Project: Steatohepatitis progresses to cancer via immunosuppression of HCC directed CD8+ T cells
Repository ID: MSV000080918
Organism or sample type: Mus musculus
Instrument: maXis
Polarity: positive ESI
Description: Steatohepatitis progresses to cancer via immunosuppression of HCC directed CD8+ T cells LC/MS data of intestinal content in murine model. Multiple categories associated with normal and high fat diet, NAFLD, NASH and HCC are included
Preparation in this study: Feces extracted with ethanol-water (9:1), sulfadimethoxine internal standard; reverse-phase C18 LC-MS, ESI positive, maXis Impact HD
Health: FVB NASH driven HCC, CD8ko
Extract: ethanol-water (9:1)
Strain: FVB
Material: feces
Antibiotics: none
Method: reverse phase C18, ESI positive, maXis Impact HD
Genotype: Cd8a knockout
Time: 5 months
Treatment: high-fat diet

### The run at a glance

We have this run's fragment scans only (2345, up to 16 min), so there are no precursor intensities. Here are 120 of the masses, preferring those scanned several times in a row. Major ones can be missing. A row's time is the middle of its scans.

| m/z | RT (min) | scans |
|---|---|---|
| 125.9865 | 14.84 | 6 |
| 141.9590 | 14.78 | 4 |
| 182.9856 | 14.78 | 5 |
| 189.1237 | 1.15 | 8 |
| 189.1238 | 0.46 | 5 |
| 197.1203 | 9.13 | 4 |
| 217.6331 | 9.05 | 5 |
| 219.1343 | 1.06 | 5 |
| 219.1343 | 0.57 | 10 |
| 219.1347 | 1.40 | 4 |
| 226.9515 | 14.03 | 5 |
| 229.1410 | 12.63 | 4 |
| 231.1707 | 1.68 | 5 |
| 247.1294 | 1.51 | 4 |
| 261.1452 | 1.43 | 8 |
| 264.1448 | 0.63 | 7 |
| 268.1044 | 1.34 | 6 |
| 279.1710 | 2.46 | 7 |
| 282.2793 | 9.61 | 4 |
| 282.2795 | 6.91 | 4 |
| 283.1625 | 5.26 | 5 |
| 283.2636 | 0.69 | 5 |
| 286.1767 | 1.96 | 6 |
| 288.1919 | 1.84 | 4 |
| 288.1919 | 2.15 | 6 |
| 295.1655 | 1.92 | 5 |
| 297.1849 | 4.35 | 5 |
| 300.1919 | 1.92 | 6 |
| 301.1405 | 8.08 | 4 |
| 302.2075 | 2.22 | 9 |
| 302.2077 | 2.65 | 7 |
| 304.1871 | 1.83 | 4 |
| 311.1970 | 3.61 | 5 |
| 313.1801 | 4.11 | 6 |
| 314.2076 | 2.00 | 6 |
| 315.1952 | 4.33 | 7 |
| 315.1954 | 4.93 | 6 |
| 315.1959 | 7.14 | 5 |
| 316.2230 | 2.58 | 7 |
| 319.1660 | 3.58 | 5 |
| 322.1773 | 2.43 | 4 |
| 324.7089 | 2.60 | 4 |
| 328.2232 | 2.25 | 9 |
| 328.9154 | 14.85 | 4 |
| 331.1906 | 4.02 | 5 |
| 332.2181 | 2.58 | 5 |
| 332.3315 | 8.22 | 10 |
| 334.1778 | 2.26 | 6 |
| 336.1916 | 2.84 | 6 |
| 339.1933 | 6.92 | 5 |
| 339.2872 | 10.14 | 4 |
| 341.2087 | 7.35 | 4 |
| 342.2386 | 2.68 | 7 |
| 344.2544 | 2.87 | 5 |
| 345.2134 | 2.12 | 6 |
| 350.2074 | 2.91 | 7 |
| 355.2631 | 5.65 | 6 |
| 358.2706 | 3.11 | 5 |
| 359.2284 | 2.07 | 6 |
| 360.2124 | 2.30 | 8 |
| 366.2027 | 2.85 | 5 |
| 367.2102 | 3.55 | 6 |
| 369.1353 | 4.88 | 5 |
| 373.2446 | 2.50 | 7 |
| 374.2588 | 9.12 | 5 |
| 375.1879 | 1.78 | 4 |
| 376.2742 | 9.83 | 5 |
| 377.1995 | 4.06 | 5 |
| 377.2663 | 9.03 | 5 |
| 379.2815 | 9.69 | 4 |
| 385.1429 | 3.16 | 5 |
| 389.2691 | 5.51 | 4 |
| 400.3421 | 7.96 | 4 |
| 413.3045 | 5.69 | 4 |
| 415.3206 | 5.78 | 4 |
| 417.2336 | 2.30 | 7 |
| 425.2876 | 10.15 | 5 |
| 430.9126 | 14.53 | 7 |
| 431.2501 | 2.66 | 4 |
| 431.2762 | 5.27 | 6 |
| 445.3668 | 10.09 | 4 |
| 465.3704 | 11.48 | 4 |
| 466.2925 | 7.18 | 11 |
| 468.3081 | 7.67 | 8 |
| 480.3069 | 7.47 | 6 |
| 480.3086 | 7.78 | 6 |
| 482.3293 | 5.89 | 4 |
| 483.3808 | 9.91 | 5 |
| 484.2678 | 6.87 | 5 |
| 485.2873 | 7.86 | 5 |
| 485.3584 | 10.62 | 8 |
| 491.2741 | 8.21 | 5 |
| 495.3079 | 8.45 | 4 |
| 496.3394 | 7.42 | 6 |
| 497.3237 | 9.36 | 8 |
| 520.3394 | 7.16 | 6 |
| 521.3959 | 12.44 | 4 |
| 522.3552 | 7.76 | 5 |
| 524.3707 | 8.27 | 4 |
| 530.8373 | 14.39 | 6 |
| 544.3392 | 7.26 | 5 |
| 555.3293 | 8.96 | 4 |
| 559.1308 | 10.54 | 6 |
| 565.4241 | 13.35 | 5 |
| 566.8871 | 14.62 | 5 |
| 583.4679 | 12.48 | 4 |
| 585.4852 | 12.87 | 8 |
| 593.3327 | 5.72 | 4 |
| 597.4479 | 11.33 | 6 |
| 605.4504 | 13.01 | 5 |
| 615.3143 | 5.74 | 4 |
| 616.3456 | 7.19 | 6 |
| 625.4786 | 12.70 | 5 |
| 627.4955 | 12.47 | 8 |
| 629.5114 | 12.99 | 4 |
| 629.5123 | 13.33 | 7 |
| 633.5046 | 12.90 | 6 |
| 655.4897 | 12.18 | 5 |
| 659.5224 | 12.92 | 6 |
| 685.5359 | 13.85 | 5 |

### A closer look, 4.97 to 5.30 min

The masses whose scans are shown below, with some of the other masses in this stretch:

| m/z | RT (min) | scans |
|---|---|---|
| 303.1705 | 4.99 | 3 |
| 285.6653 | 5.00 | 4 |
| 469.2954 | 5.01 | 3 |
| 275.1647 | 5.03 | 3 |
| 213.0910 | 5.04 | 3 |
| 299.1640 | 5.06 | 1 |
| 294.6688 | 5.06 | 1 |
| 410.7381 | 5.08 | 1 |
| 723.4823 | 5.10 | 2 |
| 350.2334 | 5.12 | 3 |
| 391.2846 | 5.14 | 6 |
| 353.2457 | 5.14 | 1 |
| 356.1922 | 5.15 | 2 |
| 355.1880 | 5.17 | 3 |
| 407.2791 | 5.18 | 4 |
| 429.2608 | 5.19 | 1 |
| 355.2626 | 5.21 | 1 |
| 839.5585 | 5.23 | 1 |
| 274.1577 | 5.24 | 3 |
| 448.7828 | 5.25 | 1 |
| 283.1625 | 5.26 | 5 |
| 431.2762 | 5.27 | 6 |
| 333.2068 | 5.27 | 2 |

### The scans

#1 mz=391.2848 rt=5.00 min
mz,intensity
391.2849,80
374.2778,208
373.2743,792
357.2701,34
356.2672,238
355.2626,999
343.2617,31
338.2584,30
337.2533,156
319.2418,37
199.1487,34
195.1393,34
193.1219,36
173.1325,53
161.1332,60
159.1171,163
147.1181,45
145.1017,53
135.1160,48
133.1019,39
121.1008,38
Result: The ion is C24H39O4+. Estimated probability 1.00.
Peak formulas, by exact mass:
- 135.1160 C10H15+
- 145.1017 C11H13+
- 147.1181 C11H15+
- 159.1171 C12H15+
- 161.1332 C12H17+
- 173.1325 C13H17+
- 337.2533 C24H33O+
- 355.2626 C24H35O2+
- 373.2743 C24H37O3+
- 391.2849 C24H39O4+ (precursor)

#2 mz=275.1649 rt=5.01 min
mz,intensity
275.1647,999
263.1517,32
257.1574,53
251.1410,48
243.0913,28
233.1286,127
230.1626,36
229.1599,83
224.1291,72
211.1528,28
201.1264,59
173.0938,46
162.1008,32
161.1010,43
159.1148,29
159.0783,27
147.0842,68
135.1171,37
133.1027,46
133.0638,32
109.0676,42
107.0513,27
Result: Ion formula probably C17H23O3+.

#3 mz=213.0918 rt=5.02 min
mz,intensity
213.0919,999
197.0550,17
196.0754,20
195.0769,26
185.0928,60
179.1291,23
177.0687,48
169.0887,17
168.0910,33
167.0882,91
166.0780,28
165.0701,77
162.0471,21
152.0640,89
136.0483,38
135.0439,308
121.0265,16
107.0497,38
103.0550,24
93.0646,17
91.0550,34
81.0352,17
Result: Ion C14H13O2+, likely [M+H]+ of C14H12O2; structure open. Estimated probability 0.80.
Peak formulas, by exact mass:
- 91.0550 C7H7+
- 103.0550 C8H7+
- 107.0497 C7H7O+
- 135.0439 C8H7O2+
- 165.0701 C13H9+
- 177.0687 C14H9+
- 213.0919 C14H13O2+ (precursor)
Chance of each structure for C14H12O2 [M+H]+:
- Diphenylacetic acid, O=C(O)C(c1ccccc1)c1ccccc1, p=0.07
- 4-[(E)-2-phenylethenyl]benzene-1,2-diol, Oc1ccc(C=Cc2ccccc2)cc1O, p=0.03
- something else, p=0.90

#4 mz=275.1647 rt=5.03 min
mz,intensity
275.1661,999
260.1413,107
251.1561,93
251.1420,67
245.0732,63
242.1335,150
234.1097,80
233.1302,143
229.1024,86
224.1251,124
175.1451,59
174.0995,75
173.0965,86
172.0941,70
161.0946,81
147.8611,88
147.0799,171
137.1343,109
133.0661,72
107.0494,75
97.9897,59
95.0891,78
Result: Ion formula probably C17H23O3+.

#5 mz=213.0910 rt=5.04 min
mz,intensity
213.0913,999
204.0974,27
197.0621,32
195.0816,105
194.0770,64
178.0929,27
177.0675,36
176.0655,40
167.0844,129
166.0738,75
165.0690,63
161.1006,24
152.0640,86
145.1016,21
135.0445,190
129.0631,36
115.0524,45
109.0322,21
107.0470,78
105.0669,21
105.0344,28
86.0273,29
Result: Ion C14H13O2+, likely [M+H]+ of C14H12O2; structure open.

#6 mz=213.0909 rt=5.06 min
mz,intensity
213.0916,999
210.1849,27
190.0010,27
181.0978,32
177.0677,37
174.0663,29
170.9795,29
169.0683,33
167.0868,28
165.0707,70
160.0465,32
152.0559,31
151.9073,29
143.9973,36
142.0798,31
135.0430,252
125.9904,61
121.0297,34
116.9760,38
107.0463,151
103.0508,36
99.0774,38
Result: The ion is C14H13O2+.

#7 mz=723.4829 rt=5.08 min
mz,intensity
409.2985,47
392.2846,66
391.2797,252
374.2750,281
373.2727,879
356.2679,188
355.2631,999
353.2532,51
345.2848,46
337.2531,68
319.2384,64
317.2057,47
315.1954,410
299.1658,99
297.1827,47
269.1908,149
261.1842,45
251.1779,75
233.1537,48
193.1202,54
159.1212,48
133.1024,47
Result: Ion formula probably C42H68NaO8+. This scan alone may not settle the call. Estimated probability 0.65.
Peak formulas, by exact mass:
- 133.1024 C10H13+
- 193.1202 C10H18NaO2+
- 233.1537 C15H21O2+
- 269.1908 C19H25O+
- 297.1827 C18H26NaO2+
- 299.1658 C19H23O3+
- 353.2532 C17H37O7+
- 391.2797 C22H40NaO4+
- 409.2985 C24H41O5+

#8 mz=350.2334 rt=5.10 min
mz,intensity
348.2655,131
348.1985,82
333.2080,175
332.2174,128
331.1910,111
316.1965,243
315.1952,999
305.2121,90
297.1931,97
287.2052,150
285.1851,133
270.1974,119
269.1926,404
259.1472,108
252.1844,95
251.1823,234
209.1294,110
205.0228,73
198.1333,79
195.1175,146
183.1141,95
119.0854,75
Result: The ion is C20H32NO4+. Estimated probability 0.98.
Peak formulas, by exact mass:
- 119.0854 C9H11+
- 269.1926 C19H25O+
- 285.1851 C19H25O2+
- 305.2121 C19H29O3+
- 315.1952 C20H27O3+
- 333.2080 C20H29O4+
Chance of each structure for C20H28O4 [M+NH4]+:
- Marrubiin, CC1CC2OC(=O)C3(C)CCCC(C)(C23)C1(O)CCc1ccoc1, p=0.26
- something else, p=0.74

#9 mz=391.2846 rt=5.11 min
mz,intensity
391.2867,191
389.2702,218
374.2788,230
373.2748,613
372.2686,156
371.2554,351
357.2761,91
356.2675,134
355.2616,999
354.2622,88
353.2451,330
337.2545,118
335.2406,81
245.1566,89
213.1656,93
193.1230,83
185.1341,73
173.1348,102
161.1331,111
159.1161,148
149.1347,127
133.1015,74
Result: The ion is C24H39O4+. Estimated probability 1.00. Class: Steroids and steroid derivatives.
Peak formulas, by exact mass:
- 133.1015 C10H13+
- 159.1161 C12H15+
- 161.1331 C12H17+
- 185.1341 C14H17+
- 193.1230 C12H17O2+
- 213.1656 C16H21+
- 337.2545 C24H33O+
- 355.2616 C24H35O2+
- 373.2748 C24H37O3+
- 391.2867 C24H39O4+ (precursor)

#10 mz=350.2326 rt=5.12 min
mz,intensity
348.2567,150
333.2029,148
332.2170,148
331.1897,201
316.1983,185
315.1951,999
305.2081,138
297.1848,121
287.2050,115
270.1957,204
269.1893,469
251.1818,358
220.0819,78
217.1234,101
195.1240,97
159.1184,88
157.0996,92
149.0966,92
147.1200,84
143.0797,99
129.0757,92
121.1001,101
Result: The ion is C20H32NO4+. Estimated probability 0.99.
Peak formulas, by exact mass:
- 121.1001 C9H13+
- 149.0966 C10H13O+
- 159.1184 C12H15+
- 217.1234 C14H17O2+
- 251.1818 C19H23+
- 269.1893 C19H25O+
- 297.1848 C20H25O2+
- 315.1951 C20H27O3+

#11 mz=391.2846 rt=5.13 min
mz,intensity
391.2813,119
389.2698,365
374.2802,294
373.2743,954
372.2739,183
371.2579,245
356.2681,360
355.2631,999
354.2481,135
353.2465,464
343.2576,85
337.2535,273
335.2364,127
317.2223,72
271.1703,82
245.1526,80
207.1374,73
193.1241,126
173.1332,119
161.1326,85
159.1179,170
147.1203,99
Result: The ion is C24H39O4+. Estimated probability 1.00. Class: Steroids and steroid derivatives.
Peak formulas, by exact mass:
- 159.1179 C12H15+
- 161.1326 C12H17+
- 173.1332 C13H17+
- 193.1241 C12H17O2+
- 207.1374 C13H19O2+
- 245.1526 C16H21O2+
- 337.2535 C24H33O+
- 355.2631 C24H35O2+
- 373.2743 C24H37O3+
- 391.2813 C24H39O4+ (precursor)

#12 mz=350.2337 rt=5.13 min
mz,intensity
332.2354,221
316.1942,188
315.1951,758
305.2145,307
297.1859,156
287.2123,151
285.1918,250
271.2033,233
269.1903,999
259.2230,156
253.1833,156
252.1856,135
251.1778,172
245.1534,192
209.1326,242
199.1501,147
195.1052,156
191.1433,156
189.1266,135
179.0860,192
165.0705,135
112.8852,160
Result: Ion formula probably C20H32NO4+. Estimated probability 0.87.
Peak formulas, by exact mass:
- 165.0705 C13H9+
- 179.0860 C14H11+
- 189.1266 C13H17O+
- 191.1433 C13H19O+
- 199.1501 C15H19+
- 245.1534 C16H21O2+
- 251.1778 C19H23+
- 269.1903 C19H25O+
- 297.1859 C20H25O2+
- 315.1951 C20H27O3+

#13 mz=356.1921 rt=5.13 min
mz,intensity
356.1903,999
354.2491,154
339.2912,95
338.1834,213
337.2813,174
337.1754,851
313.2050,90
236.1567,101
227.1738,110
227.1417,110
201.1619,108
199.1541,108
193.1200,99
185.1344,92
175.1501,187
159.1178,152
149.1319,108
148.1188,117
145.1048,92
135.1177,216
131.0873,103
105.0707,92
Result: Ion formula probably C15H26N5O5+. The call may need more than this one scan. Estimated probability 0.66.
Peak formulas, by exact mass:
- 105.0707 C8H9+
- 135.1177 C10H15+
- 149.1319 C11H17+
- 159.1178 C12H15+
- 193.1200 C7H17N2O4+
- 199.1541 C9H19N4O+
- 338.1834 C15H24N5O4+
- 356.1903 C15H26N5O5+ (precursor)

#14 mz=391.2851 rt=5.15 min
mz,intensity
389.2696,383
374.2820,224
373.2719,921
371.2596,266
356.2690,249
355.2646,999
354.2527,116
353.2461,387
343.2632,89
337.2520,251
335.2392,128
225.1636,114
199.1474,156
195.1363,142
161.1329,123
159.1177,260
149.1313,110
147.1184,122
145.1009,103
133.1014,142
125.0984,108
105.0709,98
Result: The ion is C24H39O4+. Estimated probability 1.00. Class: Steroids and steroid derivatives.
Peak formulas, by exact mass:
- 105.0709 C8H9+
- 133.1014 C10H13+
- 145.1009 C11H13+
- 147.1184 C11H15+
- 159.1177 C12H15+
- 161.1329 C12H17+
- 199.1474 C15H19+
- 337.2520 C24H33O+
- 343.2632 C23H35O2+
- 355.2646 C24H35O2+
- 373.2719 C24H37O3+

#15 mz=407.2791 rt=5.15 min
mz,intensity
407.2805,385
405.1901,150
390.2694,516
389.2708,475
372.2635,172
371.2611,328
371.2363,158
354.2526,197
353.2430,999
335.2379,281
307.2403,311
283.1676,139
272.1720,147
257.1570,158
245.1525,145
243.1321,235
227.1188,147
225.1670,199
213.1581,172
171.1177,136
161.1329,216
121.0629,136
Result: The ion is C24H39O5+.

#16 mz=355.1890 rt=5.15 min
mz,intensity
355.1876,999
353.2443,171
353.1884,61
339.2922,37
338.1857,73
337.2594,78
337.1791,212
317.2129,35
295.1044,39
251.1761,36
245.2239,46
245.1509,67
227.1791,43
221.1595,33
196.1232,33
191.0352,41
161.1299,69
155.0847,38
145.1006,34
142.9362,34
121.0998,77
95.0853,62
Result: Ion formula probably C20H28NaO4+. This scan alone may not settle the call. Estimated probability 0.79.
Peak formulas, by exact mass:
- 95.0853 C7H11+
- 145.1006 C11H13+
- 191.0352 C10H7O4+
- 245.1509 C14H22NaO2+
- 337.1791 C20H26NaO3+
- 355.1876 C20H28NaO4+ (precursor)

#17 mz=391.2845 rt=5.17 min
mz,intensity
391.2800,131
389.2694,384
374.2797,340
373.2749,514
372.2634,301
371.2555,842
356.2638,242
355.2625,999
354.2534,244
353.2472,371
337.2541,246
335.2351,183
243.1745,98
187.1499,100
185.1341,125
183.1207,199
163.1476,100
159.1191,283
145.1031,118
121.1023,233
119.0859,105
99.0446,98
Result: The ion is C24H39O4+. Estimated probability 1.00.
Peak formulas, by exact mass:
- 99.0446 C5H7O2+
- 119.0859 C9H11+
- 121.1023 C9H13+
- 163.1476 C12H19+
- 185.1341 C14H17+
- 187.1499 C14H19+
- 243.1745 C17H23O+
- 337.2541 C24H33O+
- 355.2625 C24H35O2+
- 373.2749 C24H37O3+

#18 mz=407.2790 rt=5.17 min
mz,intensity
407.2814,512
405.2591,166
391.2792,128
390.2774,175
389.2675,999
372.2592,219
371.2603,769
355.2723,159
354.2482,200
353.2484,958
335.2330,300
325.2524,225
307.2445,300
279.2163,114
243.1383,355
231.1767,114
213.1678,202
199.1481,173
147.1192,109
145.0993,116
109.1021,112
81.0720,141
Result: Tentatively 3-alpha-7-beta-12-keto, CC(CCC(=O)O)C1CCC2C3C(O)CC4CC(O)CCC4(C)C3CC(=O)C12C (C24H38O5, [M+H]+). Estimated probability 0.55.
Peak formulas, by exact mass:
- 109.1021 C8H13+
- 199.1481 C15H19+
- 231.1767 C16H23O+
- 279.2163 C14H31O5+
- 307.2445 C23H31+
- 325.2524 C23H33O+
- 353.2484 C24H33O2+
- 371.2603 C24H35O3+
- 389.2675 C24H37O4+
- 407.2814 C24H39O5+ (precursor)
Chance of each structure for C24H38O5 [M+H]+:
- 3-alpha-7-beta-12-keto, CC(CCC(=O)O)C1CCC2C3C(O)CC4CC(O)CCC4(C)C3CC(=O)C12C, p=0.55
- 3alpha,12beta-Dihydroxy-11-oxo-5beta-cholan-24-oic Acid, CC(CCC(=O)O)C1CCC2C3CCC4CC(O)CCC4(C)C3C(=O)C(O)C12C, p=0.05
- CC(CCC(=O)O)C1CC(=O)C2C3CCC4CC(O)CCC4(C)C3CC(O)C12C, p=0.04
- something else, p=0.36

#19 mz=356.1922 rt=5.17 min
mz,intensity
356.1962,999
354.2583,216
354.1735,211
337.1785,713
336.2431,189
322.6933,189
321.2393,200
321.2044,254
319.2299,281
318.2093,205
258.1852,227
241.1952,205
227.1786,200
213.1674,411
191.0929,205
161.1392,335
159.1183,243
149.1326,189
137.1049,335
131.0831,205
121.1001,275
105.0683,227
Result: Ion formula probably C20H28NaO4+. The selected precursor is its M+1 isotope peak.

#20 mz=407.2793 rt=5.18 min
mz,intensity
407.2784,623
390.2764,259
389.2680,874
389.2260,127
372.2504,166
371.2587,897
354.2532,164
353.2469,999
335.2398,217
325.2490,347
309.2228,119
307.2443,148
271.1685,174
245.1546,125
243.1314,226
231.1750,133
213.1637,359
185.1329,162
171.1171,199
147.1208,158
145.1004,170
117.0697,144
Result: The ion is C24H39O5+. Estimated probability 1.00. Class: Steroids and steroid derivatives.
Peak formulas, by exact mass:
- 117.0697 C9H9+
- 145.1004 C11H13+
- 171.1171 C13H15+
- 185.1329 C14H17+
- 213.1637 C16H21+
- 231.1750 C16H23O+
- 245.1546 C16H21O2+
- 307.2443 C23H31+
- 309.2228 C22H29O+
- 335.2398 C24H31O+
- 353.2469 C24H33O2+
- 371.2587 C24H35O3+
- 389.2680 C24H37O4+
- 407.2784 C24H39O5+ (precursor)

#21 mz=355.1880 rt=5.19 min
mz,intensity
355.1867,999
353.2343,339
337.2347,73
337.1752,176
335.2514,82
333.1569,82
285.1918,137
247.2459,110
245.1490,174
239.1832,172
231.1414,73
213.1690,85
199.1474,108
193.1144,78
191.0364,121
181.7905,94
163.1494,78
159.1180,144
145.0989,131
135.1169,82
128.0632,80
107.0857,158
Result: Ion formula probably C20H28NaO4+.

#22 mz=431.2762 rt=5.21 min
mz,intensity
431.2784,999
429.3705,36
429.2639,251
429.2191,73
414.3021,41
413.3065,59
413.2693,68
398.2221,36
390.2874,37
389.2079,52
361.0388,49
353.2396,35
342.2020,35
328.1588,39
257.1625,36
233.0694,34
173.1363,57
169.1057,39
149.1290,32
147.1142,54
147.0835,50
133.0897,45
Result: The ion is C24H40NaO5+. This scan alone may not settle the call.

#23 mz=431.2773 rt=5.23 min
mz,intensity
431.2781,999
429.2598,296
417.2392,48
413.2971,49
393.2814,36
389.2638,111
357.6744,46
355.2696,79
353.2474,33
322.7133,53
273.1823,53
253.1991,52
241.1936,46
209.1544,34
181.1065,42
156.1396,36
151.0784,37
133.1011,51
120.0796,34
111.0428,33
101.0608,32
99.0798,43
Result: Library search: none. Formula: undetermined. Low-mass fragments fit 156.1396 C9H18NO+, 101.0608 C5H9O2+.

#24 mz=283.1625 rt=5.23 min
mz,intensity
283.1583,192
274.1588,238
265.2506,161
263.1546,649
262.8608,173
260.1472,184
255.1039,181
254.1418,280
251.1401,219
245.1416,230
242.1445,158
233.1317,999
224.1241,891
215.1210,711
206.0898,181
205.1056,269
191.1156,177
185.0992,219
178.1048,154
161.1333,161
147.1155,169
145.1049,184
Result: Ion formula probably C12H24N2NaO4+. This scan alone may not settle the call. Some main peaks are unassigned, so the spectrum may be mixed.

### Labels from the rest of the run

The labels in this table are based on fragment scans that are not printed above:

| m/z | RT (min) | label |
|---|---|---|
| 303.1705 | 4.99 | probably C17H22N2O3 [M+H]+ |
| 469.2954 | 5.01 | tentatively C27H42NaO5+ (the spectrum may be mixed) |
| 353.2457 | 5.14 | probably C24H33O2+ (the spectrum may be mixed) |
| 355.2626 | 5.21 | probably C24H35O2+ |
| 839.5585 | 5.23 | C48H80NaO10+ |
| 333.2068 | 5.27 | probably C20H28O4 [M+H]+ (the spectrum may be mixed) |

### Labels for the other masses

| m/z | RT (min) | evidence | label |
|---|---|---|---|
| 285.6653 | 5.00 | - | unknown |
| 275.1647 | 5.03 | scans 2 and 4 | tentatively C17H23O3+ |
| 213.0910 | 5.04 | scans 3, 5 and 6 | probably C14H12O2 [M+H]+ |
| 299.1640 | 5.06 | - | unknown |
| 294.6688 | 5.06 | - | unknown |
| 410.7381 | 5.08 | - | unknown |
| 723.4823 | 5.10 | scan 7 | tentatively C42H68NaO8+ |
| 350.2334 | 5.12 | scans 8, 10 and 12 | C20H32NO4+ |
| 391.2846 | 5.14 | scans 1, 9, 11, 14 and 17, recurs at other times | C24H39O4+ (perhaps background, or a peak's tail) |
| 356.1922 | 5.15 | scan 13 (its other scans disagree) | tentatively C15H26N5O5+ |
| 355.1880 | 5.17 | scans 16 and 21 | tentatively C20H28NaO4+ |
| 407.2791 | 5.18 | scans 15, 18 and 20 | tentatively 3-alpha-7-beta-12-keto, C24H38O5 [M+H]+ |
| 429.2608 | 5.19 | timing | probably [M+Na]+ of the molecule that gives 407.2791 (tentatively 3-alpha-7-beta-12-keto) |
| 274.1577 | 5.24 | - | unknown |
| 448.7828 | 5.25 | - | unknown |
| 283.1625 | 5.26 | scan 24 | tentatively C12H24N2NaO4+ (the spectrum may be mixed) |
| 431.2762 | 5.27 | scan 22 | probably C24H40NaO5+ |

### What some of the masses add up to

- At 5.18 min, 2 masses probably come from one molecule, tentatively 3-alpha-7-beta-12-keto (C24H38O5): 407.2791 [M+H]+ and 429.2608 [M+Na]+.